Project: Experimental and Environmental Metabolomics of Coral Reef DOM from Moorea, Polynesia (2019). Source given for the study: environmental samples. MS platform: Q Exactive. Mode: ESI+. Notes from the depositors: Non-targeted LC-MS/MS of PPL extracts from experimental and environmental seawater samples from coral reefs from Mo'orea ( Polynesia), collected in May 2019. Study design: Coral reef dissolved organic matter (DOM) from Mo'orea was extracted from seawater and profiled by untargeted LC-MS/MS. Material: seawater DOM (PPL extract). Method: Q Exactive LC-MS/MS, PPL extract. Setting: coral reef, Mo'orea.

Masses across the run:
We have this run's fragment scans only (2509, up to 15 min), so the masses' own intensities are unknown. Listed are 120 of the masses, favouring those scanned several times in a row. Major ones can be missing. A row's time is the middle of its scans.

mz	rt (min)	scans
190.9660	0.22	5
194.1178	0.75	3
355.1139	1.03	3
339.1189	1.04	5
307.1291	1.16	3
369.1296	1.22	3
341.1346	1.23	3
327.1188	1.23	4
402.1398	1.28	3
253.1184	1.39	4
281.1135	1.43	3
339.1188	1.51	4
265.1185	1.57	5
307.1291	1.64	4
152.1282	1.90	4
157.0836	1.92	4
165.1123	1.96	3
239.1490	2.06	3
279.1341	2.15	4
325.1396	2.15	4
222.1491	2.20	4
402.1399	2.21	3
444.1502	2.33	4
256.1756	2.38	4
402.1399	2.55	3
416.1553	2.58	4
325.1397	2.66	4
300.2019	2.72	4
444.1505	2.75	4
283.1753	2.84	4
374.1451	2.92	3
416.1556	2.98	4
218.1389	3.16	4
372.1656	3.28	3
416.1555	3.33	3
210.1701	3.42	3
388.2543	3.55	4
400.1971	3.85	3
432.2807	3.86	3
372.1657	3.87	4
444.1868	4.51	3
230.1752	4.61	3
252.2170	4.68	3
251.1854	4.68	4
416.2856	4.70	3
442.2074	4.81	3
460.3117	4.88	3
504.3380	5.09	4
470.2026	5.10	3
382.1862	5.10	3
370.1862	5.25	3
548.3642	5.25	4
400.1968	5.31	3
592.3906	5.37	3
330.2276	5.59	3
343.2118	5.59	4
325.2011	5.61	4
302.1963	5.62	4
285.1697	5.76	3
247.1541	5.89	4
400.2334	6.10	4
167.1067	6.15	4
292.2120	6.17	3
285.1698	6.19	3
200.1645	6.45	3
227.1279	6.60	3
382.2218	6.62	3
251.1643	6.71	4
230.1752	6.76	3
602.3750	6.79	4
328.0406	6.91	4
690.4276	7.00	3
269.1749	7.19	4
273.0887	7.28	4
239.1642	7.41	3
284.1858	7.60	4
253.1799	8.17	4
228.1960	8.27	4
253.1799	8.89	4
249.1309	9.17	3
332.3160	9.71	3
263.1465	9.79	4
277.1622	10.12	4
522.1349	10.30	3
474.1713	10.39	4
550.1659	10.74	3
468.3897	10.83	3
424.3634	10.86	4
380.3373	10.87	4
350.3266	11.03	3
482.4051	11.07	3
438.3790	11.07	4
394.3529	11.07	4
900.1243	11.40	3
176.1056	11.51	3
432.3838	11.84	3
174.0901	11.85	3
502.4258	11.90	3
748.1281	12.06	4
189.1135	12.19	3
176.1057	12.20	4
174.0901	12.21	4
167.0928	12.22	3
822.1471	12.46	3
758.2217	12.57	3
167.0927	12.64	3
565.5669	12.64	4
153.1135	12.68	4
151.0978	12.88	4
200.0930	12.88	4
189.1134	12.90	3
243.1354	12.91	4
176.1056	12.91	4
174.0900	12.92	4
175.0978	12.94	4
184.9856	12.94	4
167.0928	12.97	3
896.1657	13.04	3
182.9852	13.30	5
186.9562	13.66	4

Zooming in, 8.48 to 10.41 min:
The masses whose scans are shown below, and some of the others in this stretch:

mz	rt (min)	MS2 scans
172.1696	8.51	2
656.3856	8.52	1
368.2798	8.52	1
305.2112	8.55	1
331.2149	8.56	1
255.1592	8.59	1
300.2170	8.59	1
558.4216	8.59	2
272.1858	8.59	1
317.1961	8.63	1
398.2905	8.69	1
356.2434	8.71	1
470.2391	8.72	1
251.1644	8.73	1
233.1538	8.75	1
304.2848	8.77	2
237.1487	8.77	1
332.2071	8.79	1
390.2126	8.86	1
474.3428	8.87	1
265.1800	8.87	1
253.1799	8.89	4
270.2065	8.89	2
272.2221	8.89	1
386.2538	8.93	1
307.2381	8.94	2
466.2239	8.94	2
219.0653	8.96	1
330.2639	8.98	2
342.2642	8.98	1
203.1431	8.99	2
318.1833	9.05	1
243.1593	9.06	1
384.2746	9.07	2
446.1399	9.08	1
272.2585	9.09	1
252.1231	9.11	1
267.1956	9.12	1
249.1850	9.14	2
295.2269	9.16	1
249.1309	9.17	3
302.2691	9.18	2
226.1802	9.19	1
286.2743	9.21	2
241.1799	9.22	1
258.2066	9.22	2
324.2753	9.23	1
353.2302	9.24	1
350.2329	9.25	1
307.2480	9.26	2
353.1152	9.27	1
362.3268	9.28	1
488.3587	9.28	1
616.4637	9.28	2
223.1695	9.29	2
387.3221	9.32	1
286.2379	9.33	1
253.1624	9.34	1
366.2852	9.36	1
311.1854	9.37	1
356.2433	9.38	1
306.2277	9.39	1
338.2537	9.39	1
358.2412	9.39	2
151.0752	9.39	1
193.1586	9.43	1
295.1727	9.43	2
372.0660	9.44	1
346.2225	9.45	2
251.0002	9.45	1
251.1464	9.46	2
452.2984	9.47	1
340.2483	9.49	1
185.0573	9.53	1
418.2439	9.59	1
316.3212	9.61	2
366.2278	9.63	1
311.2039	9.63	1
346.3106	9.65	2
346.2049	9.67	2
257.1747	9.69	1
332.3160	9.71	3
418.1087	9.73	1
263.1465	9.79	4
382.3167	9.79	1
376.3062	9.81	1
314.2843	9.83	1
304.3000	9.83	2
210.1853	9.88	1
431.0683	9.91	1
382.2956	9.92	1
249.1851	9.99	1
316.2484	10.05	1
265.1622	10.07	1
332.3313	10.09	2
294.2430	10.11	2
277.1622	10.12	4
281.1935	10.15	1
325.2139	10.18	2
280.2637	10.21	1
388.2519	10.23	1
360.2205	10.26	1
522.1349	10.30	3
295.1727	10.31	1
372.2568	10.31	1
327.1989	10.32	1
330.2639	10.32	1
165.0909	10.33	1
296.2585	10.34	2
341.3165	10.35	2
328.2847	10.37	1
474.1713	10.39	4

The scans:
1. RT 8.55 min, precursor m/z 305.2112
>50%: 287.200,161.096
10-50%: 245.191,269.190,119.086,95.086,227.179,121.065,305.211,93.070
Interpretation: Ion formula C19H29O3+; adduct and structure open.
Peak assignments:
93.070 = C7H9+
95.086 = C7H11+
119.086 = C9H11+
121.065 = C8H9O+
161.096 = C11H13O+
227.179 = C17H23+ (loss of C2H6O3)
245.191 = C17H25O+ (loss of C2H4O2)
269.190 = C19H25O+ (loss of 2 H2O)
287.200 = C19H27O2+ (loss of H2O)
305.211 = C19H29O3+ precursor

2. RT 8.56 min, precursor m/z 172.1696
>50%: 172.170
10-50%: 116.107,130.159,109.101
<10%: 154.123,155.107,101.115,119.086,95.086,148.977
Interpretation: Likely formula C10H21NO ([M+H]+, ion C10H22NO+).
Peak assignments:
95.086 = C7H11+
109.101 = C8H13+
116.107 = C6H14NO+ (loss of C4H8)
130.159 = C8H20N+ (loss of C2H2O)
172.170 = C10H22NO+ precursor
Candidates for C10H21NO [M+H]+, with the chance of each:
N,N-Dibutylacetamide, CCCCN(CCCC)C(C)=O, p=0.14
other, p=0.86

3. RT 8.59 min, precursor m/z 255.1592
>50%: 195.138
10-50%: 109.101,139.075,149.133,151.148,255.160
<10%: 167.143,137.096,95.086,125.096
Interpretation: Ion formula C14H23O4+; adduct and structure open.
Peak assignments:
95.086 = C7H11+
109.101 = C8H13+
125.096 = C8H13O+
137.096 = C9H13O+
139.075 = C8H11O2+
149.133 = C11H17+
151.148 = C11H19+
167.143 = C11H19O+ (loss of C3H4O3)
195.138 = C12H19O2+ (loss of C2H4O2)
255.160 = C14H23O4+ precursor

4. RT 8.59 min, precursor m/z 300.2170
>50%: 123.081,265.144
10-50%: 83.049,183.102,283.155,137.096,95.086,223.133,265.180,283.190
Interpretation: Likely formula C16H26O4 ([M+NH4]+, ion C16H30NO4+).
Peak assignments:
83.049 = C5H7O+
95.086 = C7H11+
123.081 = C8H11O+
137.096 = C9H13O+
183.102 = C10H15O3+
223.133 = C13H19O3+
265.180 = C16H25O3+ (loss of H2O + NH3)
283.190 = C16H27O4+ (loss of NH3)

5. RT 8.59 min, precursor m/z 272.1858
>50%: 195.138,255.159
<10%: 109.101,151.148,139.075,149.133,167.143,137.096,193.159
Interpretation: Ion formula C14H26NO4+; adduct and structure open.
Peak assignments:
109.101 = C8H13+
139.075 = C8H11O2+
149.133 = C11H17+
151.148 = C11H19+
195.138 = C12H19O2+ (loss of C2H7NO2)
255.159 = C14H23O4+ (loss of NH3)

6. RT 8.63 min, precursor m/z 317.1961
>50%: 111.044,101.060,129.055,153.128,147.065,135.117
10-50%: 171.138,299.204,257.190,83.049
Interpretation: Likely formula C16H28O6 ([M+H]+, ion C16H29O6+).
Peak assignments:
83.049 = C5H7O+
101.060 = C5H9O2+
111.044 = C6H7O2+
129.055 = C6H9O3+
135.117 = C10H15+
147.065 = C6H11O4+
153.128 = C10H17O+
171.138 = C10H19O2+

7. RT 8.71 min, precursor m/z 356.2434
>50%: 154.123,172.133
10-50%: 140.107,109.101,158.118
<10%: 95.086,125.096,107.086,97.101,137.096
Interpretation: Ion formula C19H34NO5+; adduct and structure open.
Peak assignments:
95.086 = C7H11+
97.101 = C7H13+
107.086 = C8H11+
109.101 = C8H13+
125.096 = C8H13O+
137.096 = C9H13O+
154.123 = C9H16NO+
158.118 = C8H16NO2+
172.133 = C9H18NO2+

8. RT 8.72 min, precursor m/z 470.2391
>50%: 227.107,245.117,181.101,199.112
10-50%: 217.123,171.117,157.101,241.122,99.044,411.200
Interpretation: Ion formula C23H36NO9+; adduct and structure open. Class: Prenol lipids.
Peak assignments:
99.044 = C5H7O2+
157.101 = C12H13+
171.117 = C13H15+
181.101 = C14H13+
199.112 = C14H15O+
217.123 = C14H17O2+
227.107 = C15H15O2+
241.122 = C16H17O2+
245.117 = C15H17O3+
411.200 = C21H31O8+ (loss of C2H5NO)

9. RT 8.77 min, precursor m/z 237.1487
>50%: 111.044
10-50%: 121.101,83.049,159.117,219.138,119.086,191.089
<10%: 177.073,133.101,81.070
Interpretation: Ion formula C14H21O3+; adduct and structure open.
Peak assignments:
81.070 = C6H9+
83.049 = C5H7O+
111.044 = C6H7O2+
119.086 = C9H11+
121.101 = C9H13+
133.101 = C10H13+
159.117 = C12H15+ (loss of C2H6O3)
219.138 = C14H19O2+ (loss of H2O)

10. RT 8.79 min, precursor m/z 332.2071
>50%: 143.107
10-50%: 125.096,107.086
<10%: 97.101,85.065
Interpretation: Ion formula probably C16H30NO6+.
Peak assignments:
85.065 = C5H9O+
97.101 = C7H13+
107.086 = C8H11+
125.096 = C8H13O+
143.107 = C8H15O2+

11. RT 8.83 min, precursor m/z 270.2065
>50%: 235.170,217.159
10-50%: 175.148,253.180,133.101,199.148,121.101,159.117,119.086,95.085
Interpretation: Ion formula C15H28NO3+; adduct and structure open.
Peak assignments:
119.086 = C9H11+
121.101 = C9H13+
133.101 = C10H13+
159.117 = C12H15+
175.148 = C13H19+
199.148 = C15H19+
217.159 = C15H21O+ (loss of 2 H2O + NH3)
235.170 = C15H23O2+ (loss of H2O + NH3)
253.180 = C15H25O3+ (loss of NH3)

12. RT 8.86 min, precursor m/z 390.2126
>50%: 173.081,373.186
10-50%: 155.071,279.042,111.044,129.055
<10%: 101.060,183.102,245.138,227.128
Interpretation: Likely formula C18H28O8 ([M+NH4]+, ion C18H32NO8+). Class: Carboxylic acids and derivatives.
Peak assignments:
101.060 = C5H9O2+
111.044 = C6H7O2+
129.055 = C6H9O3+
155.071 = C8H11O3+
173.081 = C8H13O4+
183.102 = C10H15O3+
227.128 = C12H19O4+
373.186 = C18H29O8+ (loss of NH3)
Candidates for C18H28O8 [M+NH4]+, with the chance of each:
O=C1CCCCC(=O)OCCOC(=O)CCCCC(=O)OCCCCO1 (in silico), p=0.11
other, p=0.89

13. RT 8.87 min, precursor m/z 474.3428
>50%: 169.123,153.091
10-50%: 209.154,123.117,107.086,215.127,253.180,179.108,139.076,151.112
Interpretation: Tentative formulas, best first: C25H48NO7+ 0.55. If C25H48NO7+: assigned product ions: 253.180 C15H25O3+, 209.154 C13H21O2+, 179.108 C11H15O2+, 169.123 C10H17O2+, 153.091 C9H13O2+, 151.112 C10H15O+, 139.076 C8H11O2+, 123.117 C9H15+, 107.086 C8H11+. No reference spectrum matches.

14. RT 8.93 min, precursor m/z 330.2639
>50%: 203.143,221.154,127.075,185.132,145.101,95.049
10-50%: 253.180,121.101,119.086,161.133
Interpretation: Likely formula C18H32O4 ([M+NH4]+, ion C18H36NO4+). A better scan would help confirm this.
Peak assignments:
95.049 = C6H7O+
119.086 = C9H11+
121.101 = C9H13+
127.075 = C7H11O2+
145.101 = C11H13+
161.133 = C12H17+
253.180 = C15H25O3+

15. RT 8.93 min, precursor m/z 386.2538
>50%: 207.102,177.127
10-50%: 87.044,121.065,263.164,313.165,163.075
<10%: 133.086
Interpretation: [M+NH4]+ of C20H32O6, probably Cc1cc(CCC(=O)OCCOCCOCCO)cc(C(C)(C)C)c1O. Class: Benzene and substituted derivatives.
Peak assignments:
87.044 = C4H7O2+
121.065 = C8H9O+
163.075 = C10H11O2+
177.127 = C12H17O+ from *Cc1cc(C)c(O)c(C(C)(C)C)c1
207.102 = C12H15O3+
313.165 = C16H25O6+ from *c1cc(CCC(=O)OCCOCCOCCO)cc(C)c1O
Candidates for C20H32O6 [M+NH4]+, with the chance of each:
Cc1cc(CCC(=O)OCCOCCOCCO)cc(C(C)(C)C)c1O, p=0.80
other, p=0.20

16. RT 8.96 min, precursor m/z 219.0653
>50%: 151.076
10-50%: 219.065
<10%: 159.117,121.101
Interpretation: Ion formula probably C12H11O4+.

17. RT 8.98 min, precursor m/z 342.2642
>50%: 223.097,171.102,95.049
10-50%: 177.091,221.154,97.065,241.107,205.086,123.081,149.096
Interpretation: Ion formula probably C19H36NO4+. Another ion of the same compound would help confirm this.
Peak assignments:
95.049 = C6H7O+
97.065 = C6H9O+
123.081 = C8H11O+
149.096 = C10H13O+
171.102 = C9H15O3+
177.091 = C11H13O2+

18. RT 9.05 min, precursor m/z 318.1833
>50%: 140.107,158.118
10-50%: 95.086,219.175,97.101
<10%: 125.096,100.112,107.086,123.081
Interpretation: By mass alone: 158.118 C8H16NO2+, 140.107 C8H14NO+, 125.096 C8H13O+, 100.112 C6H14N+, 97.101 C7H13+, 95.086 C7H11+. Formula: undetermined. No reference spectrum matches.

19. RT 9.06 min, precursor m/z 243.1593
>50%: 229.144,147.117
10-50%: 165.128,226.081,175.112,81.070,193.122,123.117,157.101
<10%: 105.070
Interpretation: A weak lead: FA 12:2;O2 methyl ester, C13H22O4, [M+H]+.
Peak assignments:
81.070 = C6H9+
105.070 = C8H9+
123.117 = C9H15+
147.117 = C11H15+
157.101 = C12H13+
165.128 = C11H17O+ (loss of C2H6O3)
175.112 = C12H15O+
193.122 = C12H17O2+
229.144 = C12H21O4+ (loss of CH2)

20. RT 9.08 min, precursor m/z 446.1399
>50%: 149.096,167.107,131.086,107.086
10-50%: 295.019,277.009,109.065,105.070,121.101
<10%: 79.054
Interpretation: By mass alone: 167.107 C10H15O2+, 149.096 C10H13O+, 131.086 C10H11+, 121.101 C9H13+, 109.065 C7H9O+, 107.086 C8H11+, 105.070 C8H9+, 79.054 C6H7+. Formula: undetermined. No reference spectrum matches.

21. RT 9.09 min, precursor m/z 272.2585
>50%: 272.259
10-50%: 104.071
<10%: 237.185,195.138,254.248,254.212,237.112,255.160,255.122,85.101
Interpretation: Likely formula C16H33NO2 ([M+H]+, ion C16H34NO2+).
Peak assignments:
85.101 = C6H13+
104.071 = C4H10NO2+
254.248 = C16H32NO+ (loss of H2O)
272.259 = C16H34NO2+ precursor

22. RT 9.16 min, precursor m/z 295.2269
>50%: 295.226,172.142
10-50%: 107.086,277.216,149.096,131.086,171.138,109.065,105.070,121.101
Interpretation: Ion formula C18H31O3+; adduct and structure open.
Peak assignments:
105.070 = C8H9+
107.086 = C8H11+
109.065 = C7H9O+
121.101 = C9H13+
131.086 = C10H11+
149.096 = C10H13O+
171.138 = C10H19O2+
277.216 = C18H29O2+ (loss of H2O)
295.226 = C18H31O3+ precursor

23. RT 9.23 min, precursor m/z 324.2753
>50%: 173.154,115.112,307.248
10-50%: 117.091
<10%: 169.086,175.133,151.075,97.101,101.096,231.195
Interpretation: Losses from the precursor: NH3 to 307.248. By mass alone: 117.091 C6H13O2+, 115.112 C7H15O+, 101.096 C6H13O+, 97.101 C7H13+. Formula: undetermined. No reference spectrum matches.

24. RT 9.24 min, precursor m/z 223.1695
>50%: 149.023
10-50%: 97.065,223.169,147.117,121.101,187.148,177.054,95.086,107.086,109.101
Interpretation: Ion formula C14H23O2+; adduct and structure open.
Peak assignments:
95.086 = C7H11+
97.065 = C6H9O+
107.086 = C8H11+
109.101 = C8H13+
121.101 = C9H13+
147.117 = C11H15+ (loss of C3H8O2)
187.148 = C14H19+ (loss of 2 H2O)
223.169 = C14H23O2+ precursor

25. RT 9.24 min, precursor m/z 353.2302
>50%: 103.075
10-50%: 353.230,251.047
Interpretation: Likely formula C18H34O5 ([M+Na]+, ion C18H34NaO5+). A better scan would help confirm this.
Peak assignments:
103.075 = C5H11O2+
353.230 = C18H34NaO5+ precursor

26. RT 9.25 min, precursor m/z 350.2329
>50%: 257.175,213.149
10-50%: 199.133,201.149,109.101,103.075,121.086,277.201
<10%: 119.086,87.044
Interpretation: Likely formula C20H28O4 ([M+NH4]+, ion C20H32NO4+). A better scan would help confirm this.
Peak assignments:
87.044 = C4H7O2+
103.075 = C5H11O2+
109.101 = C8H13+
119.086 = C9H11+
121.086 = C5H13O3+
199.133 = C11H19O3+
201.149 = C11H21O3+
213.149 = C12H21O3+
257.175 = C14H25O4+ (loss of C6H7N)

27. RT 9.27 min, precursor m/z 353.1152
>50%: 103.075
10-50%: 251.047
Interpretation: Likely formula C17H21O6P ([M+H]+, ion C17H22O6P+). Class: Organic phosphoric acids and derivatives.
Peak assignments:
103.075 = C5H11O2+
251.047 = C12H12O4P+
Candidates for C17H21O6P [M+H]+, with the chance of each:
COCCOCCOP(=O)(Oc1ccccc1)Oc1ccccc1 (in silico), p=0.18
other, p=0.82

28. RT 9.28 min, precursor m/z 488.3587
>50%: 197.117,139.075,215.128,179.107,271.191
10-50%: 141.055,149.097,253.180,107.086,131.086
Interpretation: Likely formula C26H46O7 ([M+NH4]+, ion C26H50NO7+).
Peak assignments:
107.086 = C8H11+
131.086 = C10H11+
139.075 = C8H11O2+
141.055 = C7H9O3+
149.097 = C10H13O+
179.107 = C11H15O2+
197.117 = C11H17O3+
215.128 = C11H19O4+
253.180 = C15H25O3+
271.191 = C15H27O4+

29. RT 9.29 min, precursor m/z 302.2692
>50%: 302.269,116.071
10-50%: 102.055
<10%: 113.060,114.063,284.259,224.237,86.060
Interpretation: Likely CCCCCCCCCCCCCNC(C(=O)O)C(C)O or a close isomer (C17H35NO3, [M+H]+).
Peak assignments:
86.060 = C4H8NO+
102.055 = C4H8NO2+
113.060 = C6H9O2+
116.071 = C5H10NO2+
224.237 = C15H30N+ (loss of C2H6O3)
284.259 = C17H34NO2+ (loss of H2O)
302.269 = C17H36NO3+ precursor

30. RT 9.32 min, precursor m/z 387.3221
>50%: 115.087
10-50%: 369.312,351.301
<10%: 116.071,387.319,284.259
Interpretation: [M+H]+ of C21H42N2O4; a weak lead is 3-hydroxyhexadecanoyl ornithine, CCCCCCCCCCCCCC(O)CC(=O)NC(CCCN)C(=O)O or something close to it. Class: Carboxylic acids and derivatives.
Peak assignments:
115.087 = C5H11N2O+
116.071 = C5H10NO2+
351.301 = C21H39N2O2+ (loss of 2 H2O)
369.312 = C21H41N2O3+ (loss of H2O)
387.319 = C21H43N2O4+ precursor

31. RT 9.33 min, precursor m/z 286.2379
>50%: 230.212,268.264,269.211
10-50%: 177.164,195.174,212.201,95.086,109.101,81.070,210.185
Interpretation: Likely formula C16H31NO3 ([M+H]+, ion C16H32NO3+).
Peak assignments:
81.070 = C6H9+
95.086 = C7H11+
109.101 = C8H13+
177.164 = C13H21+
195.174 = C13H23O+ (loss of C3H9NO2)
210.185 = C13H24NO+ (loss of C3H8O2)
212.201 = C13H26NO+ (loss of C3H6O2)
230.212 = C13H28NO2+ (loss of C3H4O)
269.211 = C16H29O3+ (loss of NH3)

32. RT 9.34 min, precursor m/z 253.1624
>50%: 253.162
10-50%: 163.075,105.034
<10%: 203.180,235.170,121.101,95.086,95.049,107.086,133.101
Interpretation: Ion formula probably C15H25OS+. Another ion of the same compound would help confirm this.
Peak assignments:
95.049 = C6H7O+
95.086 = C7H11+
105.034 = C7H5O+
107.086 = C8H11+
121.101 = C9H13+
133.101 = C10H13+
203.180 = C15H23+ (loss of H2OS)
253.162 = C15H25OS+ precursor

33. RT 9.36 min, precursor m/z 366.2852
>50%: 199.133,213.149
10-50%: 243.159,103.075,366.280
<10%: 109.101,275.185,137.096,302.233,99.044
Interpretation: Ion formula probably C18H40NO6+. Another ion of the same compound would help confirm this.
Peak assignments:
99.044 = C5H7O2+
103.075 = C5H11O2+
109.101 = C8H13+
137.096 = C9H13O+
199.133 = C11H19O3+
302.233 = C16H32NO4+

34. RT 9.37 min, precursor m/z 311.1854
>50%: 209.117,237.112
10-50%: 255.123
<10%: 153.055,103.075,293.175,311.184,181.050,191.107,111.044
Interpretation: Ion formula probably C17H27O5+.
Peak assignments:
103.075 = C5H11O2+
153.055 = C8H9O3+
181.050 = C9H9O4+
191.107 = C12H15O2+
209.117 = C12H17O3+
237.112 = C13H17O4+ (loss of C4H10O)
255.123 = C13H19O5+ (loss of C4H8)
293.175 = C17H25O4+ (loss of H2O)
311.184 = C17H27O5+ precursor

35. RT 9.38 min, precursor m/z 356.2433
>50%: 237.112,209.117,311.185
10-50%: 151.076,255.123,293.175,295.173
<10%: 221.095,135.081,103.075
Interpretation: Likely formula C19H30O5 ([M+NH4]+, ion C19H34NO5+).
Peak assignments:
103.075 = C5H11O2+
135.081 = C9H11O+
151.076 = C9H11O2+
209.117 = C12H17O3+
255.123 = C13H19O5+
293.175 = C17H25O4+
311.185 = C17H27O5+ (loss of C2H7N)

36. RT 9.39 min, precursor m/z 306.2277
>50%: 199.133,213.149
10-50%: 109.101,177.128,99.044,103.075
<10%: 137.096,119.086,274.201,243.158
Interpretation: By mass alone: 103.075 C5H11O2+, 99.044 C5H7O2+. Tentative formulas, best first: C15H32NO5+ 0.45. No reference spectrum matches.

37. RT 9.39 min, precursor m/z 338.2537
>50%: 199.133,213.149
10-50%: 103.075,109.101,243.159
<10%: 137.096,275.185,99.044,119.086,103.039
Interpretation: Likely formula C16H32O6 ([M+NH4]+, ion C16H36NO6+). Much of the strong signal is not assigned to this ion.

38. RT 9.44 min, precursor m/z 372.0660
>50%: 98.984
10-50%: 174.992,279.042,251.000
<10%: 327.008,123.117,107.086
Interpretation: Ion formula probably C11H26Cl3NO4P+.
Peak assignments:
123.117 = C9H15+
327.008 = C9H19Cl3O4P+ (loss of C2H7N)

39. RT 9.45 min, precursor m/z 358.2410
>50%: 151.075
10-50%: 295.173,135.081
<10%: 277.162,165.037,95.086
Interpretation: Tentative formulas, best first: C19H36NO3S+ 0.86. Top candidate: [M+H]+ of C19H35NO3S. If C19H36NO3S+: peaks explained: 295.173 C17H27O2S+, 277.162 C17H25OS+, 151.075 C9H11O2+, 135.081 C9H11O+. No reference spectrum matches.

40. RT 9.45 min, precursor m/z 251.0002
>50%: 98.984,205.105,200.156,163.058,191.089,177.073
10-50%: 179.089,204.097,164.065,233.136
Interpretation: Tentatively Bis-(1-chloro-2-propyl) phosphate, CC(CCl)OP(=O)(O)OC(C)CCl (C6H13Cl2O4P, [M+H]+). Much of the strong signal is not assigned to this ion.

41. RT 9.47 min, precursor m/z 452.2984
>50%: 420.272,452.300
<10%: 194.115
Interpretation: Likely formula C23H43NO6 ([M+Na]+, ion C23H43NNaO6+).
Peak assignments:
194.115 = C9H17NNaO2+
420.272 = C22H39NNaO5+ (loss of CH4O)
452.300 = C23H43NNaO6+ precursor

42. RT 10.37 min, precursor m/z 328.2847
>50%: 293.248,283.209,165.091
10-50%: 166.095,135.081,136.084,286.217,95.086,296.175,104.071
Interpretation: Ion formula probably C19H38NO3+.
Peak assignments:
95.086 = C7H11+
135.081 = C9H11O+
165.091 = C10H13O2+
293.248 = C19H33O2+ (loss of H2O + NH3)

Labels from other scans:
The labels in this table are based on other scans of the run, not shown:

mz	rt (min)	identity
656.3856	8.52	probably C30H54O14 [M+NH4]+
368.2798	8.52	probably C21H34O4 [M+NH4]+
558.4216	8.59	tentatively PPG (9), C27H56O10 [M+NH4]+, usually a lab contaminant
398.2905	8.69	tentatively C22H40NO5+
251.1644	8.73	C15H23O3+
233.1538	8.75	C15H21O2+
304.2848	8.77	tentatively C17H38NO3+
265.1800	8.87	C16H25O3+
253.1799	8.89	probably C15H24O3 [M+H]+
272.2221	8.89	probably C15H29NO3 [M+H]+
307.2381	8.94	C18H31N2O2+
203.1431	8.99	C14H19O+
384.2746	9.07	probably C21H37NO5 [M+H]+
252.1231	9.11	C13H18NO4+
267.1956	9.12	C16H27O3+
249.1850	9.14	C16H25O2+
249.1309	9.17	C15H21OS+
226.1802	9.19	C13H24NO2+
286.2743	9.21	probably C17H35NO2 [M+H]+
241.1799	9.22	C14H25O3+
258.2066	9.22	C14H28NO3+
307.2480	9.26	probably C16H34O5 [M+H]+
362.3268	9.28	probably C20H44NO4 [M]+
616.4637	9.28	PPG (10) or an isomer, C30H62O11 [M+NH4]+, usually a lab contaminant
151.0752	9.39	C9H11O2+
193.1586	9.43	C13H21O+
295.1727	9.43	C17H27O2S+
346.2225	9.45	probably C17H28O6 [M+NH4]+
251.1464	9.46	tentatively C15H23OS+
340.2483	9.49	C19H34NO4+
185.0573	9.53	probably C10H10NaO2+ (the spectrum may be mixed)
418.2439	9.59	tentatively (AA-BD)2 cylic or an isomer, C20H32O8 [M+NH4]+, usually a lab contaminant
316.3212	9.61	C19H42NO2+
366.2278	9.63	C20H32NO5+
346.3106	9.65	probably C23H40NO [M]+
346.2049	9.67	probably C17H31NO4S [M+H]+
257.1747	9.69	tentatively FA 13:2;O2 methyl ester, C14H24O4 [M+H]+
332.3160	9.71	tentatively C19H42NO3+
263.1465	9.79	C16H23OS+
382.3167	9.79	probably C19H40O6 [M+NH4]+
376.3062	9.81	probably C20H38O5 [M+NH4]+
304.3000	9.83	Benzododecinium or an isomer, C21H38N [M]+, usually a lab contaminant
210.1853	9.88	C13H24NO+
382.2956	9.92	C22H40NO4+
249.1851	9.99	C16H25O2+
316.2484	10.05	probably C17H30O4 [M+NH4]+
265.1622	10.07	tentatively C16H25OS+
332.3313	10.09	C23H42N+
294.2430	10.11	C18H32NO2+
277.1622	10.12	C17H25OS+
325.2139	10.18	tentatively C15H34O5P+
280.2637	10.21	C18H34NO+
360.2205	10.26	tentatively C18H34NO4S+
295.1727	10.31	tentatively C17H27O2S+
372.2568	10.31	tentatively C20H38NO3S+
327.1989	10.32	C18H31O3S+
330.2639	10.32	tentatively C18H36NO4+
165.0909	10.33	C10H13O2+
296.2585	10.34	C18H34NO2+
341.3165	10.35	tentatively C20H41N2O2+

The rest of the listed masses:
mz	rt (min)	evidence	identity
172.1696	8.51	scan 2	probably C10H21NO [M+H]+
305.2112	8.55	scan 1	C19H29O3+
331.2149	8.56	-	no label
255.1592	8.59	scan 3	C14H23O4+
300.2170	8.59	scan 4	probably C16H26O4 [M+NH4]+
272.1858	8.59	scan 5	C14H26NO4+
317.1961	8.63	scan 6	probably C16H28O6 [M+H]+
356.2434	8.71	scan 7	C19H34NO5+
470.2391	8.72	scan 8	C23H36NO9+
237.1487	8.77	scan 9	C14H21O3+
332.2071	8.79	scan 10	tentatively C16H30NO6+
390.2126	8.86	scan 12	probably C18H28O8 [M+NH4]+
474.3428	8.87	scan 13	no label
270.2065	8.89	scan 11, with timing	probably [M+NH4]+ of the molecule that gives 253.1799 (C15H24O3)
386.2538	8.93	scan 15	likely Cc1cc(CCC(=O)OCCOCCOCCO)cc(C(C)(C)C)c1O, C20H32O6 [M+NH4]+, usually a lab contaminant
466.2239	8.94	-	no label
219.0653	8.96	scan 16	tentatively C12H11O4+
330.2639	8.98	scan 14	probably C18H32O4 [M+NH4]+
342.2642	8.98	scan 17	tentatively C19H36NO4+
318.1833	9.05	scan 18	no label
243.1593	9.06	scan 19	tentatively FA 12:2;O2 methyl ester, C13H22O4 [M+H]+
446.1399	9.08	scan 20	no label
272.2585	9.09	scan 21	probably C16H33NO2 [M+H]+
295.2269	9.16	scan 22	C18H31O3+
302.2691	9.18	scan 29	likely CCCCCCCCCCCCCNC(C(=O)O)C(C)O or an isomer, C17H35NO3 [M+H]+
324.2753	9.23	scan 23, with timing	probably [M+NH4]+ of the molecule that gives 307.2480 (C16H34O5)
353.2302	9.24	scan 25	probably C18H34O5 [M+Na]+
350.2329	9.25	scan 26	probably C20H28O4 [M+NH4]+
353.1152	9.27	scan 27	probably C17H21O6P [M+H]+
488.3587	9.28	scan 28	probably C26H46O7 [M+NH4]+
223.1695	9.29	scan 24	C14H23O2+
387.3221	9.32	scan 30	tentatively 3-hydroxyhexadecanoyl ornithine or an isomer, C21H42N2O4 [M+H]+
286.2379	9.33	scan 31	probably C16H31NO3 [M+H]+
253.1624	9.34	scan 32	tentatively C15H25OS+
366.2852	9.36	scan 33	tentatively C18H40NO6+
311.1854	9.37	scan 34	tentatively C17H27O5+
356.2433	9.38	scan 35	probably C19H30O5 [M+NH4]+
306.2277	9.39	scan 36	no label
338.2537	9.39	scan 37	probably C16H32O6 [M+NH4]+ (the spectrum may be mixed)
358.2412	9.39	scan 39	no label
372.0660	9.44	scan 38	tentatively C11H26Cl3NO4P+
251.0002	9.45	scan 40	tentatively Bis-(1-chloro-2-propyl) phosphate, C6H13Cl2O4P [M+H]+ (the spectrum may be mixed), usually a lab contaminant
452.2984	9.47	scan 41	probably C23H43NO6 [M+Na]+
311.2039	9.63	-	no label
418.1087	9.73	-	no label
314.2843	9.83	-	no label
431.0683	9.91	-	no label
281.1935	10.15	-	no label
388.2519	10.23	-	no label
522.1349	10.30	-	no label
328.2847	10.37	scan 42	tentatively C19H38NO3+
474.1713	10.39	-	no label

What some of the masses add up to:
- At 8.89 min, 2 masses probably come from one molecule, C15H24O3: 253.1799 [M+H]+ and 270.2065 [M+NH4]+.
- At 9.26 min, 2 masses probably come from one molecule, C16H34O5: 307.2480 [M+H]+ and 324.2753 [M+NH4]+.